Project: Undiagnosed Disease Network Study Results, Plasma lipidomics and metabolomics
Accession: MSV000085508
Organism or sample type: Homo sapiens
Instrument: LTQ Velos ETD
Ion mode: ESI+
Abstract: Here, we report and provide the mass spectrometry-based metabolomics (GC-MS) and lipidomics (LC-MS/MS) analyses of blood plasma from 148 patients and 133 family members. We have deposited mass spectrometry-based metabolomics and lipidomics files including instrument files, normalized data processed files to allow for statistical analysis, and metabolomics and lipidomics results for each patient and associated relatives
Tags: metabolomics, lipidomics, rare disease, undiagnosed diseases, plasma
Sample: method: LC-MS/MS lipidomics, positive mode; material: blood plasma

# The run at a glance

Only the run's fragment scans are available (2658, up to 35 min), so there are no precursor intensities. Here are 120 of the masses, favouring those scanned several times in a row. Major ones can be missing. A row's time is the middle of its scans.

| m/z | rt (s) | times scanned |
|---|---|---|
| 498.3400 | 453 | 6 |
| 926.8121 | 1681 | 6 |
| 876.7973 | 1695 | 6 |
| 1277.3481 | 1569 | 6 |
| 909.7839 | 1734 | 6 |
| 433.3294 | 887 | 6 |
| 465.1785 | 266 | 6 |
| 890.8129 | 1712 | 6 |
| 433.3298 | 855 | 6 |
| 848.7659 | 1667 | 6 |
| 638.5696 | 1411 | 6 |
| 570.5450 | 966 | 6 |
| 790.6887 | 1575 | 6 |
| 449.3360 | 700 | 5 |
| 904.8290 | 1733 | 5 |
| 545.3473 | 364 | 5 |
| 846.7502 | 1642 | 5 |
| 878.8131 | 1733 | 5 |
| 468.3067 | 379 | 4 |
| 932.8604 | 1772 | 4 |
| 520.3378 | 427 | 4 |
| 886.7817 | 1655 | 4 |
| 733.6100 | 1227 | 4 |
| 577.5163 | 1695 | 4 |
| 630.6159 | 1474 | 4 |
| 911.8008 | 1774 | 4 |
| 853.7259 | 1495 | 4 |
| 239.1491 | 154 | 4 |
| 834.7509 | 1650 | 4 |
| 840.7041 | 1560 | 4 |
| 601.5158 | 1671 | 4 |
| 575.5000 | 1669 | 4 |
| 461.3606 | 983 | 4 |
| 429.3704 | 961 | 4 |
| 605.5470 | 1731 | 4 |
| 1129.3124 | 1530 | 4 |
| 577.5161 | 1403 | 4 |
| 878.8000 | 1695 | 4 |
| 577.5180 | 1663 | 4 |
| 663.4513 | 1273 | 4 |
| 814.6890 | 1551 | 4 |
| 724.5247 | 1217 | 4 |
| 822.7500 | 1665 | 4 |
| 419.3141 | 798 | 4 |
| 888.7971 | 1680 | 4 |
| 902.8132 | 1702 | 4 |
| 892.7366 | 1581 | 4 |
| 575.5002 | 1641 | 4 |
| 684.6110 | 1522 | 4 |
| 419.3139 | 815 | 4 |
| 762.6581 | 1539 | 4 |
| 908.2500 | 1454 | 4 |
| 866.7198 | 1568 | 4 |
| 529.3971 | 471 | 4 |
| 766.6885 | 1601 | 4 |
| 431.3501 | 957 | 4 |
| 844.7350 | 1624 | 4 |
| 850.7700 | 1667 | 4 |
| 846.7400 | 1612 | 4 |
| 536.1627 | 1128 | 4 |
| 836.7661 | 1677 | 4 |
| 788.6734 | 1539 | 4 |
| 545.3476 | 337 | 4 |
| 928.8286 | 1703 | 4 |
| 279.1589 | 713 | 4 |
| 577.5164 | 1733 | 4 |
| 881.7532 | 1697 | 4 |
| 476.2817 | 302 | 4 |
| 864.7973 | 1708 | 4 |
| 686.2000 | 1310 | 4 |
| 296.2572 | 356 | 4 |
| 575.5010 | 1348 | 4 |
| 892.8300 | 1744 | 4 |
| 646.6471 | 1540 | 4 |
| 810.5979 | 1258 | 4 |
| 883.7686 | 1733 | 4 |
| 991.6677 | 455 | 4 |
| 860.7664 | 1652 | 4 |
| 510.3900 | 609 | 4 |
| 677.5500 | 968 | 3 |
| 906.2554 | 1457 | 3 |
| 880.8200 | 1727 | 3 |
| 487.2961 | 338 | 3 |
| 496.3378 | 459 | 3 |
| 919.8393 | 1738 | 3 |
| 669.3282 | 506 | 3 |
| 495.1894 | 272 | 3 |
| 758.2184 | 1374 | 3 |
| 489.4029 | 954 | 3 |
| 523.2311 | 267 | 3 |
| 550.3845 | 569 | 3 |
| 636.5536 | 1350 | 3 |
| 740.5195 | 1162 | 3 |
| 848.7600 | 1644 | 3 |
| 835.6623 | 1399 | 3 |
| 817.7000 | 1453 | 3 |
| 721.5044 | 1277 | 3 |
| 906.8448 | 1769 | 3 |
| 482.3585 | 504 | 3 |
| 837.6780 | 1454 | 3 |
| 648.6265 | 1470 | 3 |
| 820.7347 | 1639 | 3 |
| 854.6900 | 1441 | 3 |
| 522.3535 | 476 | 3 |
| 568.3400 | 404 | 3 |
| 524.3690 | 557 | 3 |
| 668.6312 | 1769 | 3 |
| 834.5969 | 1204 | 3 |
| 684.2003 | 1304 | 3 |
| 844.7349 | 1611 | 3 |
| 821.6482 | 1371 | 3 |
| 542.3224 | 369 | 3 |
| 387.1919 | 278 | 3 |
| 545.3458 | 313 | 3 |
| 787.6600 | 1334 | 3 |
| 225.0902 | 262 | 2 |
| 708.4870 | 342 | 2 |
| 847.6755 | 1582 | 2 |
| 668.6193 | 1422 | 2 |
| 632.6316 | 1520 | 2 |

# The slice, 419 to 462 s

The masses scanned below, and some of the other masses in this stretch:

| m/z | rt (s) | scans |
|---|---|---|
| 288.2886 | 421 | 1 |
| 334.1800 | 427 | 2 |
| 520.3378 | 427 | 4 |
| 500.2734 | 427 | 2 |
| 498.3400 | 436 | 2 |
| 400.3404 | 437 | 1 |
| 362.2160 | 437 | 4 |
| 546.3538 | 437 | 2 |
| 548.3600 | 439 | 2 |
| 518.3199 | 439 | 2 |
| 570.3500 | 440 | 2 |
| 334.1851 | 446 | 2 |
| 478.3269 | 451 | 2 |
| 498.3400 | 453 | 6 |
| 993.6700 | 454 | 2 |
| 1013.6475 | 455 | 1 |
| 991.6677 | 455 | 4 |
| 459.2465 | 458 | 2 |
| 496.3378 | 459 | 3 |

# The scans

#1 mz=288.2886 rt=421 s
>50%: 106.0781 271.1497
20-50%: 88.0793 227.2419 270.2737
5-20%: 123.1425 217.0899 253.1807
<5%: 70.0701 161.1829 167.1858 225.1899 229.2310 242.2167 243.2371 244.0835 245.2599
The ion is C17H38NO2+.

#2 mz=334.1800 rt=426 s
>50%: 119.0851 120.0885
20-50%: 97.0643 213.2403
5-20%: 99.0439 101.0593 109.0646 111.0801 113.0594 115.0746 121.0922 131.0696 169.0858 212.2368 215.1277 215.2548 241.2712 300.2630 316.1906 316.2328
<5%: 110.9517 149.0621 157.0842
Fragments with one fitting formula: 169.0858 C9H13O3+, 131.0696 C6H11O3+, 119.0851 C9H11+, 113.0594 C6H9O2+, 111.0801 C7H11O+, 109.0646 C7H9O+, 101.0593 C5H9O2+, 99.0439 C5H7O2+, 97.0643 C6H9O+.

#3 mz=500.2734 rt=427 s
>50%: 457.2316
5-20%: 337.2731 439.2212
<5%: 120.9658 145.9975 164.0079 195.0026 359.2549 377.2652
A weak lead: LPE 18:2, C23H44NO7P, [M+Na]+. Estimated probability 0.53.
Fragment ions: 337.2731: C21H37O3+ loss of C2H7NNaO4P; 439.2212: C21H37NaO6P+ loss of C2H7NO; 457.2316: C21H39NaO7P+ loss of C2H5N

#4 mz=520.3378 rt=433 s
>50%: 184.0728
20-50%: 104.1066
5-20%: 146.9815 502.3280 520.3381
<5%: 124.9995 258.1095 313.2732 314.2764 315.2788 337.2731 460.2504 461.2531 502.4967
Likely formula C26H50NO7P ([M+H]+, ion C26H51NO7P+). Estimated probability 0.96.
Fragment ions: 104.1066: C5H14NO+; 184.0728: C5H15NO4P+; 502.3280: C26H49NO6P+ loss of H2O; 520.3381: C26H51NO7P+ precursor

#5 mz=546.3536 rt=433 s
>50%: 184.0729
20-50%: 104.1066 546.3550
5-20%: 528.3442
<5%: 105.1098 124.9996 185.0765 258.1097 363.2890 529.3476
Lipid: LPC 20:3 (C28H52NO7P, [M+H]+).
Fragment ions: 104.1066: C5H14NO+; 184.0729: C5H15NO4P+; 528.3442: C28H51NO6P+ loss of H2O; 546.3550: C28H53NO7P+ precursor

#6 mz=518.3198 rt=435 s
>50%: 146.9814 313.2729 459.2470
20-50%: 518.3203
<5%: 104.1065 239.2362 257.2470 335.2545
A weak lead: LPC 16:0, C24H50NO7P, [M+Na]+. Estimated probability 0.64.
Fragment ions: 146.9814: C2H5NaO4P+; 313.2729: C19H37O3+; 459.2470: C21H41NaO7P+ loss of C3H9N; 518.3203: C24H50NNaO7P+ precursor

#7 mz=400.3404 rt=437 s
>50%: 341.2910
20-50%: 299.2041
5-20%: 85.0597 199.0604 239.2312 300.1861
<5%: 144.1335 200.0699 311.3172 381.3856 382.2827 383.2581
The ion is C23H46NO4+. This scan alone may not settle the call. Estimated probability 0.94.

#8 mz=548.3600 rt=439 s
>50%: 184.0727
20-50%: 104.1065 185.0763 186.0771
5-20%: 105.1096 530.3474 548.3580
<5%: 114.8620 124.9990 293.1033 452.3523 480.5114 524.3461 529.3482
A weak lead: LPC 20:3, C28H52NO7P, [M+H]+. The selected precursor is its M+2 isotope peak. Estimated probability 0.64.

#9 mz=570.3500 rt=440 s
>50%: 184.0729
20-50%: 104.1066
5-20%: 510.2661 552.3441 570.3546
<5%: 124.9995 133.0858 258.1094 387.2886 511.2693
Fragments are those of a lysophosphatidylcholine. Mass fits LPC 22:5, C30H52NO7P, as [M+H]+.
Fragment ions: 104.1066: C5H14NO+; 184.0729: C5H15NO4P+; 552.3441: C30H51NO6P+ loss of H2O; 570.3546: C30H53NO7P+ precursor

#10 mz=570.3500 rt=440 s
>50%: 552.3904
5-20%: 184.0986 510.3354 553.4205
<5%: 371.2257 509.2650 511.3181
The ion is C30H53NO7P+. This scan alone may not settle the call. Some main peaks are unassigned, so the spectrum may be mixed.

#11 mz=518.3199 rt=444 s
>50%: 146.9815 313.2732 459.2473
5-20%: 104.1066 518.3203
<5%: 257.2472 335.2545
A weak lead: LPC 16:0, C24H50NO7P, [M+Na]+. Estimated probability 0.64.
Fragment ions: 104.1066: C5H14NO+; 146.9815: C2H5NaO4P+; 313.2732: C19H37O3+; 459.2473: C21H41NaO7P+ loss of C3H9N; 518.3203: C24H50NNaO7P+ precursor

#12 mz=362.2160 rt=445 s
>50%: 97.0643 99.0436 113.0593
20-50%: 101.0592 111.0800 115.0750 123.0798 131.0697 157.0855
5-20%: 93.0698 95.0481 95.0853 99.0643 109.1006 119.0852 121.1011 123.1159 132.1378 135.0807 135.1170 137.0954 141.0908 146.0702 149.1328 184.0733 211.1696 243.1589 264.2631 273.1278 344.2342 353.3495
Likely formula C17H28O7 ([M+NH4]+, ion C17H32NO7+). Estimated probability 0.78.
Fragment ions: 93.0698: C7H9+; 95.0481: C6H7O+; 95.0853: C7H11+; 97.0643: C6H9O+; 99.0436: C5H7O2+; 101.0592: C5H9O2+; 109.1006: C8H13+; 111.0800: C7H11O+; 113.0593: C6H9O2+; 115.0750: C6H11O2+; 119.0852: C9H11+; 121.1011: C9H13+; 123.0798: C8H11O+; 123.1159: C9H15+; 131.0697: C6H11O3+; 135.0807: C9H11O+; 135.1170: C10H15+; 137.0954: C9H13O+; 141.0908: C8H13O2+; 149.1328: C11H17+; 157.0855: C8H13O3+; 243.1589: C13H23O4+ loss of C4H9NO3

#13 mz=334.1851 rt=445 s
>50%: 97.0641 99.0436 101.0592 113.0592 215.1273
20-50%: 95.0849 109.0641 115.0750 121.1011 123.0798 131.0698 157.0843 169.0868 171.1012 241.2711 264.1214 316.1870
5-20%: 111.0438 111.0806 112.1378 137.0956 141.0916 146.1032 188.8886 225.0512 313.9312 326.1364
The ion is C15H28NO7+. This scan alone may not settle the call. Estimated probability 0.95.
Fragment ions: 95.0849: C7H11+; 97.0641: C6H9O+; 99.0436: C5H7O2+; 101.0592: C5H9O2+; 109.0641: C7H9O+; 111.0438: C6H7O2+; 111.0806: C7H11O+; 113.0592: C6H9O2+; 115.0750: C6H11O2+; 121.1011: C9H13+; 123.0798: C8H11O+; 131.0698: C6H11O3+; 137.0956: C9H13O+ loss of C6H15NO6; 171.1012: C9H15O3+ loss of C6H13NO4; 215.1273: C11H19O4+ loss of C4H9NO3; 264.1214: C14H18NO4+

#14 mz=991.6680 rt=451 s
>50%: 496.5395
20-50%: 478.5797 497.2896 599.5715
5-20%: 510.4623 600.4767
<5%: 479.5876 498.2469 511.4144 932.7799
The ion is C48H101N2O14P2+. This scan alone may not settle the call. Some main peaks are unassigned, so the spectrum may be mixed.

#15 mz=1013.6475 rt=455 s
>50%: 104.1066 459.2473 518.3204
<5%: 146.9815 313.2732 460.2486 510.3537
The ion is C48H100N2NaO14P2+. Estimated probability 0.99.
Fragment ions: 104.1066: C5H14NO+

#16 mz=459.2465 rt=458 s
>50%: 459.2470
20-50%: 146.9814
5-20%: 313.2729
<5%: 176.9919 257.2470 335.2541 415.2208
Tentatively C=COP(=O)(O)OCC(O)COC(=O)CCCCCCCCCCCCCCC or a related isomer (C21H41O7P, [M+Na]+). Estimated probability 0.51. Class: Glycerophospholipids.
Structure candidates for C21H41O7P [M+Na]+, most likely first: C=COP(=O)(O)OCC(O)COC(=O)CCCCCCCCCCCCCCC 0.25; CCCCCCCCCCCCCCCC(=O)OCC(O)COP1(=O)OCCO1 (in silico) 0.10; none of these 0.65
Fragment ions: 146.9814: C2H5NaO4P+; 313.2729: C19H37O3+ loss of C2H4NaO4P; 415.2208: C19H37NaO6P+ loss of C2H4O; 459.2470: C21H41NaO7P+ precursor

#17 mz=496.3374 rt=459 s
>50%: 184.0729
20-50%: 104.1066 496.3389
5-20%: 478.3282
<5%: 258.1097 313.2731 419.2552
Lipid: LPC 16:0 (C24H50NO7P, [M+H]+). Branching and the place of the chain on the backbone are not determined.
Fragment ions: 104.1066: C5H14NO+; 184.0729: C5H15NO4P+; 478.3282: C24H49NO6P+ loss of H2O; 496.3389: C24H51NO7P+ precursor

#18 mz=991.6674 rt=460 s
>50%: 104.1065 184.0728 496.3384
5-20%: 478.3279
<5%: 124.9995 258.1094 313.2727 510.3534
Appears at about the same time as scan 17, and the two masses fit one molecule, C24H50NO7P, as [M+H]+ there and [2M+H]+ here. The ion is then C48H101N2O14P2+.
Fragment ions: 104.1065: C5H14NO+; 184.0728: C5H15NO4P+; 478.3279: C24H49NO6P+

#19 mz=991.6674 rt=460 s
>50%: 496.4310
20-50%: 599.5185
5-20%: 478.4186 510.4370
Elutes with scan 17, and together they fit one molecule, C24H50NO7P, as [M+H]+ there and [2M+H]+ here. The ion is then C48H101N2O14P2+.

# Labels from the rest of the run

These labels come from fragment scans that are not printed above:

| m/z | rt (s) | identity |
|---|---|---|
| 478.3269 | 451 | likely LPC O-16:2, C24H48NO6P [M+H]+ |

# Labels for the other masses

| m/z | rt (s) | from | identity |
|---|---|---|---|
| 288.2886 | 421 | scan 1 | probably C17H38NO2+ |
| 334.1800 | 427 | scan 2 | no label |
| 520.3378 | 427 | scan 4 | probably C26H50NO7P [M+H]+ |
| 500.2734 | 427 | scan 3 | tentatively LPE 18:2, C23H44NO7P [M+Na]+ |
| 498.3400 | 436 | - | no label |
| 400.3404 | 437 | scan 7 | probably C23H46NO4+ |
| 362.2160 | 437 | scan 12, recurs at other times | probably C17H28O7 [M+NH4]+ (perhaps background, or a peak's tail) |
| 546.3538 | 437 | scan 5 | LPC 20:3, C28H52NO7P [M+H]+ |
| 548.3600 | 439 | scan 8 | perhaps an isotope peak of C28H53NO7P+ |
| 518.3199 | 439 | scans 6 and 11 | tentatively LPC 16:0, C24H50NO7P [M+Na]+ |
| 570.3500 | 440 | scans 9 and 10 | LPC 22:5, C30H52NO7P [M+H]+ |
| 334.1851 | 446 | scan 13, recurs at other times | probably C15H28NO7+ (perhaps background, or a peak's tail) |
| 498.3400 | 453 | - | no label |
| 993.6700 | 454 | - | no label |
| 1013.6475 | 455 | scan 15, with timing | probably [2M+Na]+ of the molecule that gives 496.3378 (LPC 16:0) |
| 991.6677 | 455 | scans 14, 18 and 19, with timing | probably [2M+H]+ of the molecule that gives 496.3378 (LPC 16:0) |
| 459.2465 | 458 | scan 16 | tentatively C=COP(=O)(O)OCC(O)COC(=O)CCCCCCCCCCCCCCC or an isomer, C21H41O7P [M+Na]+ |
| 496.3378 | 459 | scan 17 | LPC 16:0, C24H50NO7P [M+H]+ |

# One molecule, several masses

- At 459 s, 3 masses probably come from one molecule, LPC 16:0 (C24H50NO7P): 496.3378 [M+H]+, 991.6677 [2M+H]+ and 1013.6475 [2M+Na]+.